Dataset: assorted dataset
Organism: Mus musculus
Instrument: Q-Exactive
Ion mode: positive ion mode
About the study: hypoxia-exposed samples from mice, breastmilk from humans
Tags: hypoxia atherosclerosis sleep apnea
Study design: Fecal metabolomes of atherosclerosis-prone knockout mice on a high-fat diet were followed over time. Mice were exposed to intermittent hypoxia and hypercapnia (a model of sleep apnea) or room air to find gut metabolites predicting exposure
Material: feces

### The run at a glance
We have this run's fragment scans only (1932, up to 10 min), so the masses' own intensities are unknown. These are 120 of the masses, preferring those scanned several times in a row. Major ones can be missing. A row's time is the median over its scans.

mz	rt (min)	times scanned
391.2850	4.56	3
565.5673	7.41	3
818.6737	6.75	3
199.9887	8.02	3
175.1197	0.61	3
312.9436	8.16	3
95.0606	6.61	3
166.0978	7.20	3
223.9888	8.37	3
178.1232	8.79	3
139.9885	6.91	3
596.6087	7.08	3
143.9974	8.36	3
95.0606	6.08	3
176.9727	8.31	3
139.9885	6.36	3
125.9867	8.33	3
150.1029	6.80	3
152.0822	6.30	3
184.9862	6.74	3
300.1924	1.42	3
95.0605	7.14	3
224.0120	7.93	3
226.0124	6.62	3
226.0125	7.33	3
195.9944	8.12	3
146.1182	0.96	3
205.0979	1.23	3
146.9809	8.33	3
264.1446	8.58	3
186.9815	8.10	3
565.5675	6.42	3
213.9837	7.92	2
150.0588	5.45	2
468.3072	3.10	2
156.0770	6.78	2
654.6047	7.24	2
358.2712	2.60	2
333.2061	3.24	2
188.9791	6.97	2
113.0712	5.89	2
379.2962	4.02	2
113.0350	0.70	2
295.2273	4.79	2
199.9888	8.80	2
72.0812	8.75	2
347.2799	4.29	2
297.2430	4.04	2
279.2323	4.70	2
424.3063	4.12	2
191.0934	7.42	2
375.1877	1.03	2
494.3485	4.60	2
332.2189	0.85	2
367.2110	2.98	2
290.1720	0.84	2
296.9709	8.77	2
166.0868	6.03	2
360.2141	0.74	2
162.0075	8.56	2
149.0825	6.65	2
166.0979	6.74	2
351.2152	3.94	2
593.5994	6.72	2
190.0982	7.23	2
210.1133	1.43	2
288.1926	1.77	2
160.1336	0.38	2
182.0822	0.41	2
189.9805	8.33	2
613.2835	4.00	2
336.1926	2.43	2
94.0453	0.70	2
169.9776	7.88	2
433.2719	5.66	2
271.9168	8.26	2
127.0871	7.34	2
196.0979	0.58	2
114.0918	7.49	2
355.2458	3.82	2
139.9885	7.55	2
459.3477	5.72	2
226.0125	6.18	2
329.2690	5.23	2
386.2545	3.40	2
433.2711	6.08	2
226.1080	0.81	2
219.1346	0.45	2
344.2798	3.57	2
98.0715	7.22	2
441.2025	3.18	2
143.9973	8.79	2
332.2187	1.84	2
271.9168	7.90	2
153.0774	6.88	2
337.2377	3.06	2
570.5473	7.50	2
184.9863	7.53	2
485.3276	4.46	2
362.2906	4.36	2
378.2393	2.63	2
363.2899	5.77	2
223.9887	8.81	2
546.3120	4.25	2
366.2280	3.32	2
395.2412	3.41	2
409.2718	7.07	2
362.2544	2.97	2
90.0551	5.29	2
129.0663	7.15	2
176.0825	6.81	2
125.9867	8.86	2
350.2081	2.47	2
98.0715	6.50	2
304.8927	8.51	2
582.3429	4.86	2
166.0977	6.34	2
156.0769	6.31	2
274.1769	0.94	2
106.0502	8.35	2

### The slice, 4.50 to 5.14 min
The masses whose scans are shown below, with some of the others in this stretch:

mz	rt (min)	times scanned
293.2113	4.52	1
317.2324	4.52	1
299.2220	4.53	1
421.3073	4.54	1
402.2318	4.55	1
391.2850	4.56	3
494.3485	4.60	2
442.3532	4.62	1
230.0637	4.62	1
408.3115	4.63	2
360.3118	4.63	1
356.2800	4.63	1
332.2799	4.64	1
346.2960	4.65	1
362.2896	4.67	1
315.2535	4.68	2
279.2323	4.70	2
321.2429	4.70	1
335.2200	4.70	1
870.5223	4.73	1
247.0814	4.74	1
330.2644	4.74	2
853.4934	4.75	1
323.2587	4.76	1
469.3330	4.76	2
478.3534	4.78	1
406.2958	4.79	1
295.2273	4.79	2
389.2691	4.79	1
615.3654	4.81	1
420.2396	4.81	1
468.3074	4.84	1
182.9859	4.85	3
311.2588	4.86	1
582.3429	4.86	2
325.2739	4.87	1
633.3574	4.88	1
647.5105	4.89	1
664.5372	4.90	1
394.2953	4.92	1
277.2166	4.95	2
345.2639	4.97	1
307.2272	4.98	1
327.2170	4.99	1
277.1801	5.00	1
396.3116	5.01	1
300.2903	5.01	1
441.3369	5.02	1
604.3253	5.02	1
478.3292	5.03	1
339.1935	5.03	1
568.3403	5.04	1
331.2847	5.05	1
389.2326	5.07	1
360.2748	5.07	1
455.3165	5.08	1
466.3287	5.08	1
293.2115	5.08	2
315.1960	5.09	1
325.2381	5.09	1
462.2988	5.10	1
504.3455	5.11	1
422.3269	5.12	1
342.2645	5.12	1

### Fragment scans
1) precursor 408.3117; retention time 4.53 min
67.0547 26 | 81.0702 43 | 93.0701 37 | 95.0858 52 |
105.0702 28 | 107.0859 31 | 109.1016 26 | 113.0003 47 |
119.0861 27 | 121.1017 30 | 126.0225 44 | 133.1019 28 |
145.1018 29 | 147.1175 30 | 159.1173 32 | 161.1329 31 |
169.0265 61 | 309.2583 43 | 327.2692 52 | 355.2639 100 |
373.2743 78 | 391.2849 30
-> C24H42NO4+; most likely C24H38O4 as [M+NH4]+. No structure assigned. (p = 1.00).
Peak formulas, by exact mass: 391.2849 C24H39O4+; 373.2743 C24H37O3+; 355.2639 C24H35O2+; 327.2692 C23H35O+; 309.2583 C23H33+; 161.1329 C12H17+; 159.1173 C12H15+; 147.1175 C11H15+; 145.1018 C11H13+; 133.1019 C10H13+; 119.0861 C9H11+; 109.1016 C8H13+; 107.0859 C8H11+; 105.0702 C8H9+; 95.0858 C7H11+; 93.0701 C7H9+; 81.0702 C6H9+; 67.0547 C5H7+
Ranked candidates for C24H38O4 [M+NH4]+: 12-Ketolithocholic acid, CC(CCC(=O)O)C1CCC2C3CCC4CC(O)CCC4(C)C3CC(=O)C12C 40%; CC(CC(O)C(=O)O)C1CCC2C3CCC4CCCCC4(C)C3CC(=O)C12C 5%; 2-phenyloctadecanedioic acid, O=C(O)CCCCCCCCCCCCCCCC(C(=O)O)c1ccccc1 5%; 7alpha-hydroxy-3-oxo-5beta-cholan-24-oate, CC(CCC(=O)O)C1CCC2C3C(O)CC4CC(=O)CCC4(C)C3CCC12C 5%; something else 45%

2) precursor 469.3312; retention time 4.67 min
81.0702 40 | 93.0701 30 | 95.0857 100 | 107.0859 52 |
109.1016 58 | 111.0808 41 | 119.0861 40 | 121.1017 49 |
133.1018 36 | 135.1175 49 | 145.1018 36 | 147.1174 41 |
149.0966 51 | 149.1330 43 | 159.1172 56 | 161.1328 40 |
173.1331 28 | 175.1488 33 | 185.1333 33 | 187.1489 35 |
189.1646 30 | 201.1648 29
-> Composition C30H45O4+; not identified further. (p = 1.00).
Peak formulas, by exact mass: 201.1648 C15H21+; 189.1646 C14H21+; 187.1489 C14H19+; 185.1333 C14H17+; 175.1488 C13H19+; 173.1331 C13H17+; 161.1328 C12H17+; 159.1172 C12H15+; 149.1330 C11H17+; 149.0966 C10H13O+; 147.1174 C11H15+; 145.1018 C11H13+; 135.1175 C10H15+; 133.1018 C10H13+; 119.0861 C9H11+; 111.0808 C7H11O+; 109.1016 C8H13+; 107.0859 C8H11+; 95.0857 C7H11+; 93.0701 C7H9+; 81.0702 C6H9+

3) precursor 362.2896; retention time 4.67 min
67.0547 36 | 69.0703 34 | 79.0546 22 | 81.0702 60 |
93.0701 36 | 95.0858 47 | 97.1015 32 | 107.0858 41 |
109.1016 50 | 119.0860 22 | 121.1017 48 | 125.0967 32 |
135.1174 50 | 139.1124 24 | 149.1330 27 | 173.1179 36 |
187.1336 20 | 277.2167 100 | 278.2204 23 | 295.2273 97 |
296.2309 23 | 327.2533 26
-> C19H40NO5+; most likely C19H36O5 as [M+NH4]+. No structure assigned. (p = 0.98). Class: Fatty Acyls.
Peak formulas, by exact mass: 327.2533 C19H35O4+; 295.2273 C18H31O3+; 277.2167 C18H29O2+; 187.1336 C10H19O3+; 173.1179 C9H17O3+; 149.1330 C11H17+; 139.1124 C9H15O+; 135.1174 C10H15+; 125.0967 C8H13O+; 119.0860 C9H11+; 109.1016 C8H13+; 107.0858 C8H11+; 97.1015 C7H13+; 95.0858 C7H11+; 93.0701 C7H9+; 81.0702 C6H9+; 79.0546 C6H7+; 69.0703 C5H9+; 67.0547 C5H7+

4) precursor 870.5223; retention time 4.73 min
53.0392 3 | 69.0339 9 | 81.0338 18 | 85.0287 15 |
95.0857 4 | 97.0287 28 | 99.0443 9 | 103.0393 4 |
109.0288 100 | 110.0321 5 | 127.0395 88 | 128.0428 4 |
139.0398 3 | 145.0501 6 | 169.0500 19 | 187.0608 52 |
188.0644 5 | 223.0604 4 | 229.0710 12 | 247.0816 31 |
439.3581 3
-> C45H76NO15+; most likely C45H72O15 as [M+NH4]+. No structure assigned. (p = 0.90). Class: Prenol lipids.
Peak formulas, by exact mass: 247.0816 C10H15O7+; 229.0710 C10H13O6+; 223.0604 C11H11O5+; 187.0608 C8H11O5+; 169.0500 C8H9O4+; 145.0501 C6H9O4+; 127.0395 C6H7O3+; 109.0288 C6H5O2+; 103.0393 C4H7O3+; 99.0443 C5H7O2+; 97.0287 C5H5O2+; 95.0857 C7H11+; 85.0287 C4H5O2+; 81.0338 C5H5O+; 69.0339 C4H5O+

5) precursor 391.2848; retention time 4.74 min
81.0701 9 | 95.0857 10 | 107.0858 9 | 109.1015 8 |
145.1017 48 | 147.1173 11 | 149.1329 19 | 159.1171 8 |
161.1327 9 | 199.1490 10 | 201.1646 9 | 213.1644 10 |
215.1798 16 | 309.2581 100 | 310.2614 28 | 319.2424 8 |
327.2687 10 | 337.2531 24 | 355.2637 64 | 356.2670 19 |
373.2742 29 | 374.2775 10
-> This mass peaks at the same time as that of scan 1, and the two masses fit one molecule, C24H38O4, as [M+NH4]+ there and [M+H]+ here. 12-Ketolithocholic acid, C24H38O4, [M+H]+, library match (level 2). SMILES CC(CCC(=O)O)C1CCC2C3CCC4CC(O)CCC4(C)C3CC(=O)C12C.
Peak formulas, by exact mass: 373.2742 C24H37O3+; 355.2637 C24H35O2+; 337.2531 C24H33O+; 327.2687 C23H35O+; 319.2424 C24H31+; 309.2581 C23H33+; 215.1798 C16H23+; 213.1644 C16H21+; 201.1646 C15H21+; 199.1490 C15H19+; 161.1327 C12H17+; 159.1171 C12H15+; 149.1329 C11H17+; 147.1173 C11H15+; 145.1017 C11H13+; 109.1015 C8H13+; 107.0858 C8H11+; 95.0857 C7H11+; 81.0701 C6H9+

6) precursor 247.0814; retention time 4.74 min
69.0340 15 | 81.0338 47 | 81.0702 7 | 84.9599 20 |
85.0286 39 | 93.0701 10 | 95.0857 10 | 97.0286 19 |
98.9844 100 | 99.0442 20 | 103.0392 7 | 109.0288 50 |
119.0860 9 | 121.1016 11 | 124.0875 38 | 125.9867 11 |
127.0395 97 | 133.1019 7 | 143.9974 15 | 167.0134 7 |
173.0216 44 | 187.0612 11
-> Composition C10H15O7+; not identified further. (p = 1.00).
Peak formulas, by exact mass: 187.0612 C8H11O5+; 127.0395 C6H7O3+; 109.0288 C6H5O2+; 103.0392 C4H7O3+; 99.0442 C5H7O2+; 97.0286 C5H5O2+; 95.0857 C7H11+; 93.0701 C7H9+; 85.0286 C4H5O2+; 81.0702 C6H9+; 81.0338 C5H5O+; 69.0340 C4H5O+
Ranked candidates: CC(=O)OC1C2COC(O2)C(OC(C)=O)C1O as [M+H]+ 9%; cellulose acetate, CC(=O)OCC1OC(O)C(OC(C)=O)C(O)C1O as [M+H-H2O]+ 5%; CC(=O)OC1C2OCC(O2)C(O)C1OC(C)=O as [M+H]+ 4%; CC(=O)OCC1OC(O)(COC(C)=O)C(O)C1O as [M+H-H2O]+ 4%; something else 78%

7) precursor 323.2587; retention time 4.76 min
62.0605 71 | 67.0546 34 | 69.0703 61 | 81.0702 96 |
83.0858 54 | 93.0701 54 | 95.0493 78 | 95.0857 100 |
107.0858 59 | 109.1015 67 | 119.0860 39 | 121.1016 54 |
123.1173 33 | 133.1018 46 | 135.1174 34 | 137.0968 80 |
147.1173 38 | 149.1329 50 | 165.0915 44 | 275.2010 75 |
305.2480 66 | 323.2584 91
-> Composition C20H35O3+; not identified further. (p = 1.00).
Peak formulas, by exact mass: 323.2584 precursor; 305.2480 C20H33O2+; 275.2010 C18H27O2+; 165.0915 C10H13O2+; 149.1329 C11H17+; 147.1173 C11H15+; 137.0968 C9H13O+; 135.1174 C10H15+; 133.1018 C10H13+; 123.1173 C9H15+; 119.0860 C9H11+; 109.1015 C8H13+; 107.0858 C8H11+; 95.0857 C7H11+; 95.0493 C6H7O+; 93.0701 C7H9+; 83.0858 C6H11+; 81.0702 C6H9+; 69.0703 C5H9+; 67.0546 C5H7+

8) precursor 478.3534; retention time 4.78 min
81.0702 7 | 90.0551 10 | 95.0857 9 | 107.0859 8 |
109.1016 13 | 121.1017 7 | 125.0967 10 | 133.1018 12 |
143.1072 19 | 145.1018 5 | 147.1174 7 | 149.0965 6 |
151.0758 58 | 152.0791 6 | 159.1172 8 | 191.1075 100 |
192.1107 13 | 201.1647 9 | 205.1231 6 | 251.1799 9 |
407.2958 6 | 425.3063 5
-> C28H48NO5+; most likely C28H44O5 as [M+NH4]+. No structure assigned. (p = 0.99). Class: Prenol lipids.
Peak formulas, by exact mass: 425.3063 C28H41O3+; 407.2958 C28H39O2+; 251.1799 C19H23+; 205.1231 C13H17O2+; 201.1647 C15H21+; 191.1075 C12H15O2+; 159.1172 C12H15+; 151.0758 C9H11O2+; 149.0965 C10H13O+; 147.1174 C11H15+; 145.1018 C11H13+; 143.1072 C8H15O2+; 133.1018 C10H13+; 125.0967 C8H13O+; 109.1016 C8H13+; 107.0859 C8H11+; 95.0857 C7H11+; 81.0702 C6H9+

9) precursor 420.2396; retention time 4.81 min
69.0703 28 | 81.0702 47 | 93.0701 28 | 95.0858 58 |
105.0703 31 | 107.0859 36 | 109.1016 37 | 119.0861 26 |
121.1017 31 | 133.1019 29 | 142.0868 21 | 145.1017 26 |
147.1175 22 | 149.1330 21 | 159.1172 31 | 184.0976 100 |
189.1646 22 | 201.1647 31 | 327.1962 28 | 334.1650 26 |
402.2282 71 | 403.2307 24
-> Best formula C23H33NO6 as [M+H]+; not identified further.
Peak formulas, by exact mass: 402.2282 C23H32NO5+; 334.1650 C18H24NO5+; 327.1962 C21H27O3+; 201.1647 C15H21+; 189.1646 C14H21+; 184.0976 C9H14NO3+; 159.1172 C12H15+; 149.1330 C11H17+; 147.1175 C11H15+; 145.1017 C11H13+; 142.0868 C7H12NO2+; 133.1019 C10H13+; 119.0861 C9H11+; 109.1016 C8H13+; 107.0859 C8H11+; 105.0703 C8H9+; 95.0858 C7H11+; 93.0701 C7H9+; 81.0702 C6H9+; 69.0703 C5H9+

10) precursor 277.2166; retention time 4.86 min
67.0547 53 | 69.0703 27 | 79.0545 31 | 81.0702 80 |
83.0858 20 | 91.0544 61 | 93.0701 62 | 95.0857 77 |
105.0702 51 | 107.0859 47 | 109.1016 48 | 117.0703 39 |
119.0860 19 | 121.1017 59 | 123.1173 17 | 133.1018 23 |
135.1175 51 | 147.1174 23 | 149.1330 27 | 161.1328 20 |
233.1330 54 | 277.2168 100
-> C18H28O2, seen as [M+H]+: FA 18:4. (fatty acid).
Peak formulas, by exact mass: 277.2168 precursor; 161.1328 C12H17+; 149.1330 C11H17+; 147.1174 C11H15+; 135.1175 C10H15+; 133.1018 C10H13+; 123.1173 C9H15+; 119.0860 C9H11+; 117.0703 C9H9+; 109.1016 C8H13+; 107.0859 C8H11+; 105.0702 C8H9+; 95.0857 C7H11+; 93.0701 C7H9+; 91.0544 C7H7+; 83.0858 C6H11+; 81.0702 C6H9+; 79.0545 C6H7+; 69.0703 C5H9+; 67.0547 C5H7+

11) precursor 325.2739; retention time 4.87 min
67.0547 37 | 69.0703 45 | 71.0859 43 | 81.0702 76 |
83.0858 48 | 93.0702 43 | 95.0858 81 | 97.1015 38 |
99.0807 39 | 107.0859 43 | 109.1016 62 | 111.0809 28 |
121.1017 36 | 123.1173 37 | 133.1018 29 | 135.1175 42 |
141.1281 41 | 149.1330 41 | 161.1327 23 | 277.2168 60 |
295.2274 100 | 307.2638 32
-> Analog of FA 18:2;O; mass difference +28.0313, +C2H4. That gives C20H36O3 ([M+H]+). Treat the relationship as a lead only.
Peak formulas, by exact mass: 307.2638 C20H35O2+; 161.1327 C12H17+; 149.1330 C11H17+; 135.1175 C10H15+; 133.1018 C10H13+; 123.1173 C9H15+; 111.0809 C7H11O+; 109.1016 C8H13+; 107.0859 C8H11+; 99.0807 C6H11O+; 97.1015 C7H13+; 95.0858 C7H11+; 93.0702 C7H9+; 83.0858 C6H11+; 81.0702 C6H9+; 71.0859 C5H11+; 69.0703 C5H9+; 67.0547 C5H7+

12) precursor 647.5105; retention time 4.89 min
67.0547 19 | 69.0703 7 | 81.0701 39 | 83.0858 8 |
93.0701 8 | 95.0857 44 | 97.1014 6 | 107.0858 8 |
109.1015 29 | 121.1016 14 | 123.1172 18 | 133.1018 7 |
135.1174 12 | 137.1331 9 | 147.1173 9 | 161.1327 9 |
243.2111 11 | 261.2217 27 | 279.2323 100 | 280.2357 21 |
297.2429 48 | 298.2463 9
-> Composition C36H71O9+; not identified further. This ion alone may not settle the call. (p = 0.95).
Peak formulas, by exact mass: 297.2429 C18H33O3+; 279.2323 C18H31O2+; 261.2217 C18H29O+; 243.2111 C18H27+; 161.1327 C12H17+; 147.1173 C11H15+; 137.1331 C10H17+; 135.1174 C10H15+; 133.1018 C10H13+; 123.1172 C9H15+; 109.1015 C8H13+; 107.0858 C8H11+; 97.1014 C7H13+; 95.0857 C7H11+; 93.0701 C7H9+; 83.0858 C6H11+; 81.0701 C6H9+; 69.0703 C5H9+; 67.0547 C5H7+

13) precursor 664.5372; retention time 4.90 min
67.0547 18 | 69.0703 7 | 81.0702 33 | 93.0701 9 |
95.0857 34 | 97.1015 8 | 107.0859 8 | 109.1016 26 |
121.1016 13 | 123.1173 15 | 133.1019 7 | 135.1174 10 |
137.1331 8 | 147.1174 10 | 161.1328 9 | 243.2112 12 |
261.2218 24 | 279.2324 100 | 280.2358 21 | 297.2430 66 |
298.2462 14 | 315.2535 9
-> C36H74NO9+; most likely C36H70O9 as [M+NH4]+. No structure assigned. (p = 0.94). Class: Fatty Acyls.
Peak formulas, by exact mass: 315.2535 C18H35O4+; 297.2430 C18H33O3+; 279.2324 C18H31O2+; 261.2218 C18H29O+; 243.2112 C18H27+; 161.1328 C12H17+; 147.1174 C11H15+; 137.1331 C10H17+; 135.1174 C10H15+; 133.1019 C10H13+; 123.1173 C9H15+; 109.1016 C8H13+; 107.0859 C8H11+; 97.1015 C7H13+; 95.0857 C7H11+; 93.0701 C7H9+; 81.0702 C6H9+; 69.0703 C5H9+; 67.0547 C5H7+

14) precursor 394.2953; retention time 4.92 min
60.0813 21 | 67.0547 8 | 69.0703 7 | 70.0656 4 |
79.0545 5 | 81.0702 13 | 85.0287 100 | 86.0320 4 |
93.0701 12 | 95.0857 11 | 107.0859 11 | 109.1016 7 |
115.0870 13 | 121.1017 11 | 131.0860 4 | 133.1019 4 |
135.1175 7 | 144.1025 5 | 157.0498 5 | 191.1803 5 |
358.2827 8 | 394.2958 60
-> Composition C23H40NO4+; not identified further. (p = 1.00). Class: Fatty Acyls.
Peak formulas, by exact mass: 394.2958 precursor; 191.1803 C14H23+; 157.0498 C7H9O4+; 144.1025 C7H14NO2+; 135.1175 C10H15+; 131.0860 C10H11+; 109.1016 C8H13+; 107.0859 C8H11+; 95.0857 C7H11+; 93.0701 C7H9+; 85.0287 C4H5O2+; 81.0702 C6H9+; 79.0545 C6H7+; 70.0656 C4H8N+; 69.0703 C5H9+; 67.0547 C5H7+; 60.0813 C3H10N+

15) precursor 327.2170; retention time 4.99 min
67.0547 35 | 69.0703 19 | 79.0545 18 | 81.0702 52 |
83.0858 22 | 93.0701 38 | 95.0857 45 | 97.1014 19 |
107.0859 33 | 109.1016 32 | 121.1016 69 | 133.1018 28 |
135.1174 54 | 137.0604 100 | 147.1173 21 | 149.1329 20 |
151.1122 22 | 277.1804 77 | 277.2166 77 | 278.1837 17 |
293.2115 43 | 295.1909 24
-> C18H31O5+; most likely C18H30O5 as [M+H]+. No structure assigned. (p = 0.83).
Peak formulas, by exact mass: 295.1909 C17H27O4+; 277.1804 C17H25O3+; 151.1122 C10H15O+; 149.1329 C11H17+; 147.1173 C11H15+; 137.0604 C8H9O2+; 135.1174 C10H15+; 133.1018 C10H13+; 109.1016 C8H13+; 107.0859 C8H11+; 97.1014 C7H13+; 95.0857 C7H11+; 93.0701 C7H9+; 83.0858 C6H11+; 81.0702 C6H9+; 79.0545 C6H7+; 69.0703 C5H9+; 67.0547 C5H7+

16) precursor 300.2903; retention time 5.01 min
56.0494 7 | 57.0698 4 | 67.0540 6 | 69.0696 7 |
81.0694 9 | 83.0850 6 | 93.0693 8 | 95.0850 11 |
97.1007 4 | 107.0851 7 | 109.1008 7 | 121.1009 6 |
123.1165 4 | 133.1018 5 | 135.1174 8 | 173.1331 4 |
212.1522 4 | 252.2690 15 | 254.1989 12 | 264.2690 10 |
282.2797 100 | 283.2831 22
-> C18H38NO2+; most likely C18H37NO2 as [M+H]+. No structure assigned. (p = 1.00).
Peak formulas, by exact mass: 282.2797 C18H36NO+; 264.2690 C18H34N+; 252.2690 C17H34N+; 135.1174 C10H15+; 133.1018 C10H13+; 109.1008 C8H13+; 107.0851 C8H11+; 97.1007 C7H13+; 95.0850 C7H11+; 93.0693 C7H9+; 83.0850 C6H11+; 81.0694 C6H9+; 69.0696 C5H9+; 67.0540 C5H7+; 56.0494 C3H6N+
Ranked candidates for C18H37NO2 [M+H]+: 5-dodecyl-2-(hydroxymethyl)piperidin-3-ol, CCCCCCCCCCCCC1CNC(CO)C(O)C1 5%; 6-dodecyl-2-(hydroxymethyl)piperidin-3-ol, CCCCCCCCCCCCC1CCC(O)C(CO)N1 3%; 5-hydroxy,3E-sphingosine, CCCCCCCCCCCCCC(O)C=CC(N)CO 3%; something else 89%

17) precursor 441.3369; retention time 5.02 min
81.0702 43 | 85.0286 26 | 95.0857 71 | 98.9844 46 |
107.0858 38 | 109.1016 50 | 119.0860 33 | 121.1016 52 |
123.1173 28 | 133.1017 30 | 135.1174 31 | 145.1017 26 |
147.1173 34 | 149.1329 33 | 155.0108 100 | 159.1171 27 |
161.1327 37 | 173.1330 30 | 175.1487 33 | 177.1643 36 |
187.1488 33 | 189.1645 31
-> Composition C29H45O3+; not identified further. A better scan would help confirm this. (p = 0.98).
Peak formulas, by exact mass: 189.1645 C14H21+; 187.1488 C14H19+; 177.1643 C13H21+; 175.1487 C13H19+; 173.1330 C13H17+; 161.1327 C12H17+; 159.1171 C12H15+; 149.1329 C11H17+; 147.1173 C11H15+; 145.1017 C11H13+; 135.1174 C10H15+; 133.1017 C10H13+; 123.1173 C9H15+; 119.0860 C9H11+; 109.1016 C8H13+; 107.0858 C8H11+; 95.0857 C7H11+; 85.0286 C4H5O2+; 81.0702 C6H9+

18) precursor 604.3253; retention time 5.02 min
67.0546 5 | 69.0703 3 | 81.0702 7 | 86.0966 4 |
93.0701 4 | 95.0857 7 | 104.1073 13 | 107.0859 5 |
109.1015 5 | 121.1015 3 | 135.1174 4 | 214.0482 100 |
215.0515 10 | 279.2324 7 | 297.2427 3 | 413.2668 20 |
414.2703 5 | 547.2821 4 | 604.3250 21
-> C34H47NNaO7+; most likely C34H47NO7 as [M+Na]+. No structure assigned. (p = 0.83). Class: Steroids and steroid derivatives. This ion alone may not settle the call.
Peak formulas, by exact mass: 604.3250 precursor; 413.2668 C24H38NaO4+; 279.2324 C18H31O2+; 214.0482 C10H9NNaO3+; 109.1015 C8H13+; 107.0859 C8H11+; 104.1073 C5H14NO+; 95.0857 C7H11+; 81.0702 C6H9+; 67.0546 C5H7+

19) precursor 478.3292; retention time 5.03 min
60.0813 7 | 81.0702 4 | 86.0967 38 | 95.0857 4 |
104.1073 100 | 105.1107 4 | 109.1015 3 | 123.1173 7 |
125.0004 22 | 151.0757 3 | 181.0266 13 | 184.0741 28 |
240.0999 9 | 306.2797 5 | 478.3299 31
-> C24H49NO6P+; most likely C24H48NO6P as [M+H]+. No structure assigned. (p = 0.92). Class: Glycerophospholipids.
Peak formulas, by exact mass: 478.3299 precursor; 306.2797 C20H36NO+; 240.0999 C8H19NO5P+; 184.0741 C5H15NO4P+; 181.0266 C5H10O5P+; 125.0004 C2H6O4P+; 123.1173 C9H15+; 104.1073 C5H14NO+; 86.0967 C5H12N+; 81.0702 C6H9+; 60.0813 C3H10N+

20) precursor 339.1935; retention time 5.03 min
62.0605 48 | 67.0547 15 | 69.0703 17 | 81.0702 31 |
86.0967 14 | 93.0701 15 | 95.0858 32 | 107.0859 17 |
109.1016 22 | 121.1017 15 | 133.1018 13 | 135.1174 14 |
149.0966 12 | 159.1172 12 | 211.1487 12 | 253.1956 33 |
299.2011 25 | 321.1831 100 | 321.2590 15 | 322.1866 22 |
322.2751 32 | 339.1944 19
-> Mass differences fit H2O to 321.1831. Fragments with one fitting formula: 159.1172 C12H15+, 149.0966 C10H13O+, 135.1174 C10H15+, 133.1018 C10H13+, 109.1016 C8H13+, 107.0859 C8H11+, 95.0858 C7H11+, 93.0701 C7H9+, 86.0967 C5H12N+, 81.0702 C6H9+, 69.0703 C5H9+, 67.0547 C5H7+, 62.0605 C2H8NO+. No confident formula. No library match.

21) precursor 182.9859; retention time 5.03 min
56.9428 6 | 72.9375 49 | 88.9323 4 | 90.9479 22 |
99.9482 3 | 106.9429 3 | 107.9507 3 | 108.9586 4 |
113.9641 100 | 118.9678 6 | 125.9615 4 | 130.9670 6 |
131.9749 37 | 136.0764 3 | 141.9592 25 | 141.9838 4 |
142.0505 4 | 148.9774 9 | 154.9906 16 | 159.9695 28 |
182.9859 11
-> Reads as inorganic or metal-containing ion. (p = 0.80)

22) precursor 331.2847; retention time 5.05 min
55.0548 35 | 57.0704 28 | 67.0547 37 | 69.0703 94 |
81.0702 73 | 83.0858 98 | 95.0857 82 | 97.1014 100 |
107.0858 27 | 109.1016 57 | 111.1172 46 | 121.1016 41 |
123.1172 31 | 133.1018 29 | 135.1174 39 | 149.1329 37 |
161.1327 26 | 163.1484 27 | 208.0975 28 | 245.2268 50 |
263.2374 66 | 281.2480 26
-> C19H39O4+; most likely C19H38O4 as [M+H]+. No structure assigned. (p = 1.00). Class: Fatty Acyls.
Peak formulas, by exact mass: 281.2480 C18H33O2+; 263.2374 C18H31O+; 245.2268 C18H29+; 163.1484 C12H19+; 161.1327 C12H17+; 149.1329 C11H17+; 135.1174 C10H15+; 133.1018 C10H13+; 123.1172 C9H15+; 111.1172 C8H15+; 109.1016 C8H13+; 107.0858 C8H11+; 97.1014 C7H13+; 95.0857 C7H11+; 83.0858 C6H11+; 81.0702 C6H9+; 69.0703 C5H9+; 67.0547 C5H7+; 57.0704 C4H9+; 55.0548 C4H7+
Ranked candidates for C19H38O4 [M+H]+: methyl 9,18-dihydroxyoctadecanoate, COC(=O)CCCCCCCC(O)CCCCCCCCCO 18%; methyl 10,18-dihydroxyoctadecanoate, COC(=O)CCCCCCCCC(O)CCCCCCCCO 16%; methyl 9,10-dihydroxyoctadecanoate, CCCCCCCCC(O)C(O)CCCCCCCC(=O)OC 4%; something else 62%

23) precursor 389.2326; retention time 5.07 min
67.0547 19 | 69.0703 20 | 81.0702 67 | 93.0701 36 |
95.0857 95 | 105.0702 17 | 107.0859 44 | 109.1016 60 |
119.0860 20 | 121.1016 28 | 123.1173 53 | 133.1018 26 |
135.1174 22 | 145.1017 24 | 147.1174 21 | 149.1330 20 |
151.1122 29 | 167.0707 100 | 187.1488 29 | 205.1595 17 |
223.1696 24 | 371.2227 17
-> Precursor ion composition C23H33O5+; no structure assigned.
Peak formulas, by exact mass: 371.2227 C23H31O4+; 223.1696 C14H23O2+; 205.1595 C14H21O+; 187.1488 C14H19+; 167.0707 C9H11O3+; 151.1122 C10H15O+; 149.1330 C11H17+; 147.1174 C11H15+; 145.1017 C11H13+; 135.1174 C10H15+; 133.1018 C10H13+; 123.1173 C9H15+; 119.0860 C9H11+; 109.1016 C8H13+; 107.0859 C8H11+; 105.0702 C8H9+; 95.0857 C7H11+; 93.0701 C7H9+; 81.0702 C6H9+; 69.0703 C5H9+; 67.0547 C5H7+

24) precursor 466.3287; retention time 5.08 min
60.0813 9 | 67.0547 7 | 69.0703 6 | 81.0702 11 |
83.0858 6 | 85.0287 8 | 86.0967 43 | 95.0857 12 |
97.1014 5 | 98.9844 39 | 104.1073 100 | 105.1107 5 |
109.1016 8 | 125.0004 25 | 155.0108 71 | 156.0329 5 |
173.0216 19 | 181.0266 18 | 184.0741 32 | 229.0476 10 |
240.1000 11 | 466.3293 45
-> A weak lead: LPC O-15:1, C23H48NO6P, [M+H]+. (p = 0.57).
Peak formulas, by exact mass: 466.3293 precursor; 240.1000 C8H19NO5P+; 184.0741 C5H15NO4P+; 181.0266 C5H10O5P+; 173.0216 C3H10O6P+; 155.0108 C3H8O5P+; 125.0004 C2H6O4P+; 109.1016 C8H13+; 104.1073 C5H14NO+; 98.9844 H4O4P+; 97.1014 C7H13+; 95.0857 C7H11+; 86.0967 C5H12N+; 85.0287 C4H5O2+; 83.0858 C6H11+; 81.0702 C6H9+; 69.0703 C5H9+; 67.0547 C5H7+; 60.0813 C3H10N+

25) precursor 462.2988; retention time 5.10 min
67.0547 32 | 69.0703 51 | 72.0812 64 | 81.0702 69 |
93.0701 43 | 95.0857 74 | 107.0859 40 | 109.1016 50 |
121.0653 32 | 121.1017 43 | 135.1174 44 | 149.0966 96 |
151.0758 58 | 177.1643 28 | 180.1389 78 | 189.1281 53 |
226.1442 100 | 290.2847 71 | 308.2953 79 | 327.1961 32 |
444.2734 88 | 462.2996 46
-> Likely the lipid LPE O-18:3 (C23H44NO6P, [M+H]+). A better scan would help confirm this. (p = 0.78).
Peak formulas, by exact mass: 462.2996 precursor; 327.1961 C17H30NO3P+•; 308.2953 C20H38NO+; 290.2847 C20H36N+; 226.1442 C12H20NO3+; 189.1281 C13H17O+; 180.1389 C11H18NO+; 177.1643 C13H21+; 151.0758 C9H11O2+; 149.0966 C10H13O+; 135.1174 C10H15+; 121.0653 C8H9O+; 109.1016 C8H13+; 107.0859 C8H11+; 95.0857 C7H11+; 93.0701 C7H9+; 81.0702 C6H9+; 72.0812 C4H10N+; 69.0703 C5H9+; 67.0547 C5H7+

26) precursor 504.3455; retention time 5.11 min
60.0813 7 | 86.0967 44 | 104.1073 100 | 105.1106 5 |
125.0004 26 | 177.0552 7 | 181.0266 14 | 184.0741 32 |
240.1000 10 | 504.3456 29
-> C26H51NO6P+; most likely C26H50NO6P as [M+H]+. No structure assigned. (p = 0.93). Class: Glycerophospholipids.
Peak formulas, by exact mass: 504.3456 precursor; 240.1000 C8H19NO5P+; 184.0741 C5H15NO4P+; 181.0266 C5H10O5P+; 177.0552 C10H9O3+; 125.0004 C2H6O4P+; 104.1073 C5H14NO+; 86.0967 C5H12N+; 60.0813 C3H10N+

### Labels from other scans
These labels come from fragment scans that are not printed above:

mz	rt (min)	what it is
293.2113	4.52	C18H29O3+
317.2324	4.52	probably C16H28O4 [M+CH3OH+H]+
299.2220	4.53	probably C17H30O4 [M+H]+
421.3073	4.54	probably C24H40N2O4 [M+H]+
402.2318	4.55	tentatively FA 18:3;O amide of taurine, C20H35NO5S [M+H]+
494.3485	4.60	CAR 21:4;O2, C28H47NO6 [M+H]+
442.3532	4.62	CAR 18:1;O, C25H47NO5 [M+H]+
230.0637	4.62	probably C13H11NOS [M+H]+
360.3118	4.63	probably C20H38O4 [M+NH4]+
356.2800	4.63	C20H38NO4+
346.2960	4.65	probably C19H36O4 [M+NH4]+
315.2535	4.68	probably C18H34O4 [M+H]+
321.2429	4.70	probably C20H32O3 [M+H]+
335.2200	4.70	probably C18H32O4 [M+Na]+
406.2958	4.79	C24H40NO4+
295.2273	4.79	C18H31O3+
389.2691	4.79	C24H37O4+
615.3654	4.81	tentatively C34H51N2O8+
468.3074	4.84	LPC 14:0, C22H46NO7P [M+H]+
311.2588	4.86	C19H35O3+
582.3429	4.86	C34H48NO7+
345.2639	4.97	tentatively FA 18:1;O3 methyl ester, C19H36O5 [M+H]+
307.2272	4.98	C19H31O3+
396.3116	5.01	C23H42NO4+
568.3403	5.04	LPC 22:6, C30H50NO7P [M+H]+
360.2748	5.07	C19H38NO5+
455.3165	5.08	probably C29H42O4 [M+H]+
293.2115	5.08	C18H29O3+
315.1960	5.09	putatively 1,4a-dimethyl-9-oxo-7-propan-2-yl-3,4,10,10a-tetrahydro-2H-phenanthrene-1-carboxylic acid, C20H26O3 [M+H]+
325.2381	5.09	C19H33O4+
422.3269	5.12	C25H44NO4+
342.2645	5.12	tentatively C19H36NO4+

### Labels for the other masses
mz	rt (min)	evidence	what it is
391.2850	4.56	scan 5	putatively 12-Ketolithocholic acid, C24H38O4 [M+H]+
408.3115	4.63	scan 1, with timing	probably [M+NH4]+ of the molecule that gives 391.2850 (putatively 12-Ketolithocholic acid)
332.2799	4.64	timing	probably [M+NH4]+ of the molecule that gives 315.2535 (C18H34O4)
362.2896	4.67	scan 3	probably C19H36O5 [M+NH4]+
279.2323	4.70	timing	probably [M+H-2H2O]+ of the molecule that gives 315.2535 (C18H34O4)
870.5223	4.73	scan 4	probably C45H72O15 [M+NH4]+
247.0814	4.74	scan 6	C10H15O7+
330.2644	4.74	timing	probably [M+NH4]+ of the molecule that gives 335.2200 (C18H32O4)
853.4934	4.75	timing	probably [M+H]+ of the molecule that gives 870.5223 (C45H72O15)
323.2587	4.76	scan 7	C20H35O3+
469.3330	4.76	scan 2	C30H45O4+
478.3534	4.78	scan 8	probably C28H44O5 [M+NH4]+
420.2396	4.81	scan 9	probably C23H33NO6 [M+H]+
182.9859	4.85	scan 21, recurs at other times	probably an inorganic or metal-containing ion (perhaps background, or a peak's tail)
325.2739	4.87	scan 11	probably C20H36O3 [M+H]+
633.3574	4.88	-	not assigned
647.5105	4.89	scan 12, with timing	probably [M+H]+ of the molecule that gives 664.5372 (C36H70O9)
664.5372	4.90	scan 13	probably C36H70O9 [M+NH4]+
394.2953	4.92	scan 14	C23H40NO4+
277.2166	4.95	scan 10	putatively FA 18:4, C18H28O2 [M+H]+
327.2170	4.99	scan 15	probably C18H30O5 [M+H]+
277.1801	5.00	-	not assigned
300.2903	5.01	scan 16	probably C18H37NO2 [M+H]+
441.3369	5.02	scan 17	probably C29H45O3+
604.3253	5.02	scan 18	probably C34H47NO7 [M+Na]+
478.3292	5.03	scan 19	probably C24H48NO6P [M+H]+
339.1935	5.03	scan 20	not assigned
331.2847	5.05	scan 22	probably C19H38O4 [M+H]+
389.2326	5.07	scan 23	C23H33O5+
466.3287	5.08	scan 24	tentatively LPC O-15:1, C23H48NO6P [M+H]+
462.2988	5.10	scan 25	likely LPE O-18:3, C23H44NO6P [M+H]+
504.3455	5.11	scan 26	probably C26H50NO6P [M+H]+

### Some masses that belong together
- At 4.56 min, 2 masses probably come from one molecule, putatively 12-Ketolithocholic acid (C24H38O4): 391.2850 [M+H]+ and 408.3115 [M+NH4]+.
- At 4.68 min, 3 masses probably come from one molecule, C18H34O4: 315.2535 [M+H]+, 332.2799 [M+NH4]+ and 279.2323 [M+H-2H2O]+.
- At 4.70 min, 2 masses probably come from one molecule, C18H32O4: 335.2200 [M+Na]+ and 330.2644 [M+NH4]+.
- At 4.73 min, 2 masses probably come from one molecule, C45H72O15: 870.5223 [M+NH4]+ and 853.4934 [M+H]+.
- At 4.90 min, 2 masses probably come from one molecule, C36H70O9: 664.5372 [M+NH4]+ and 647.5105 [M+H]+.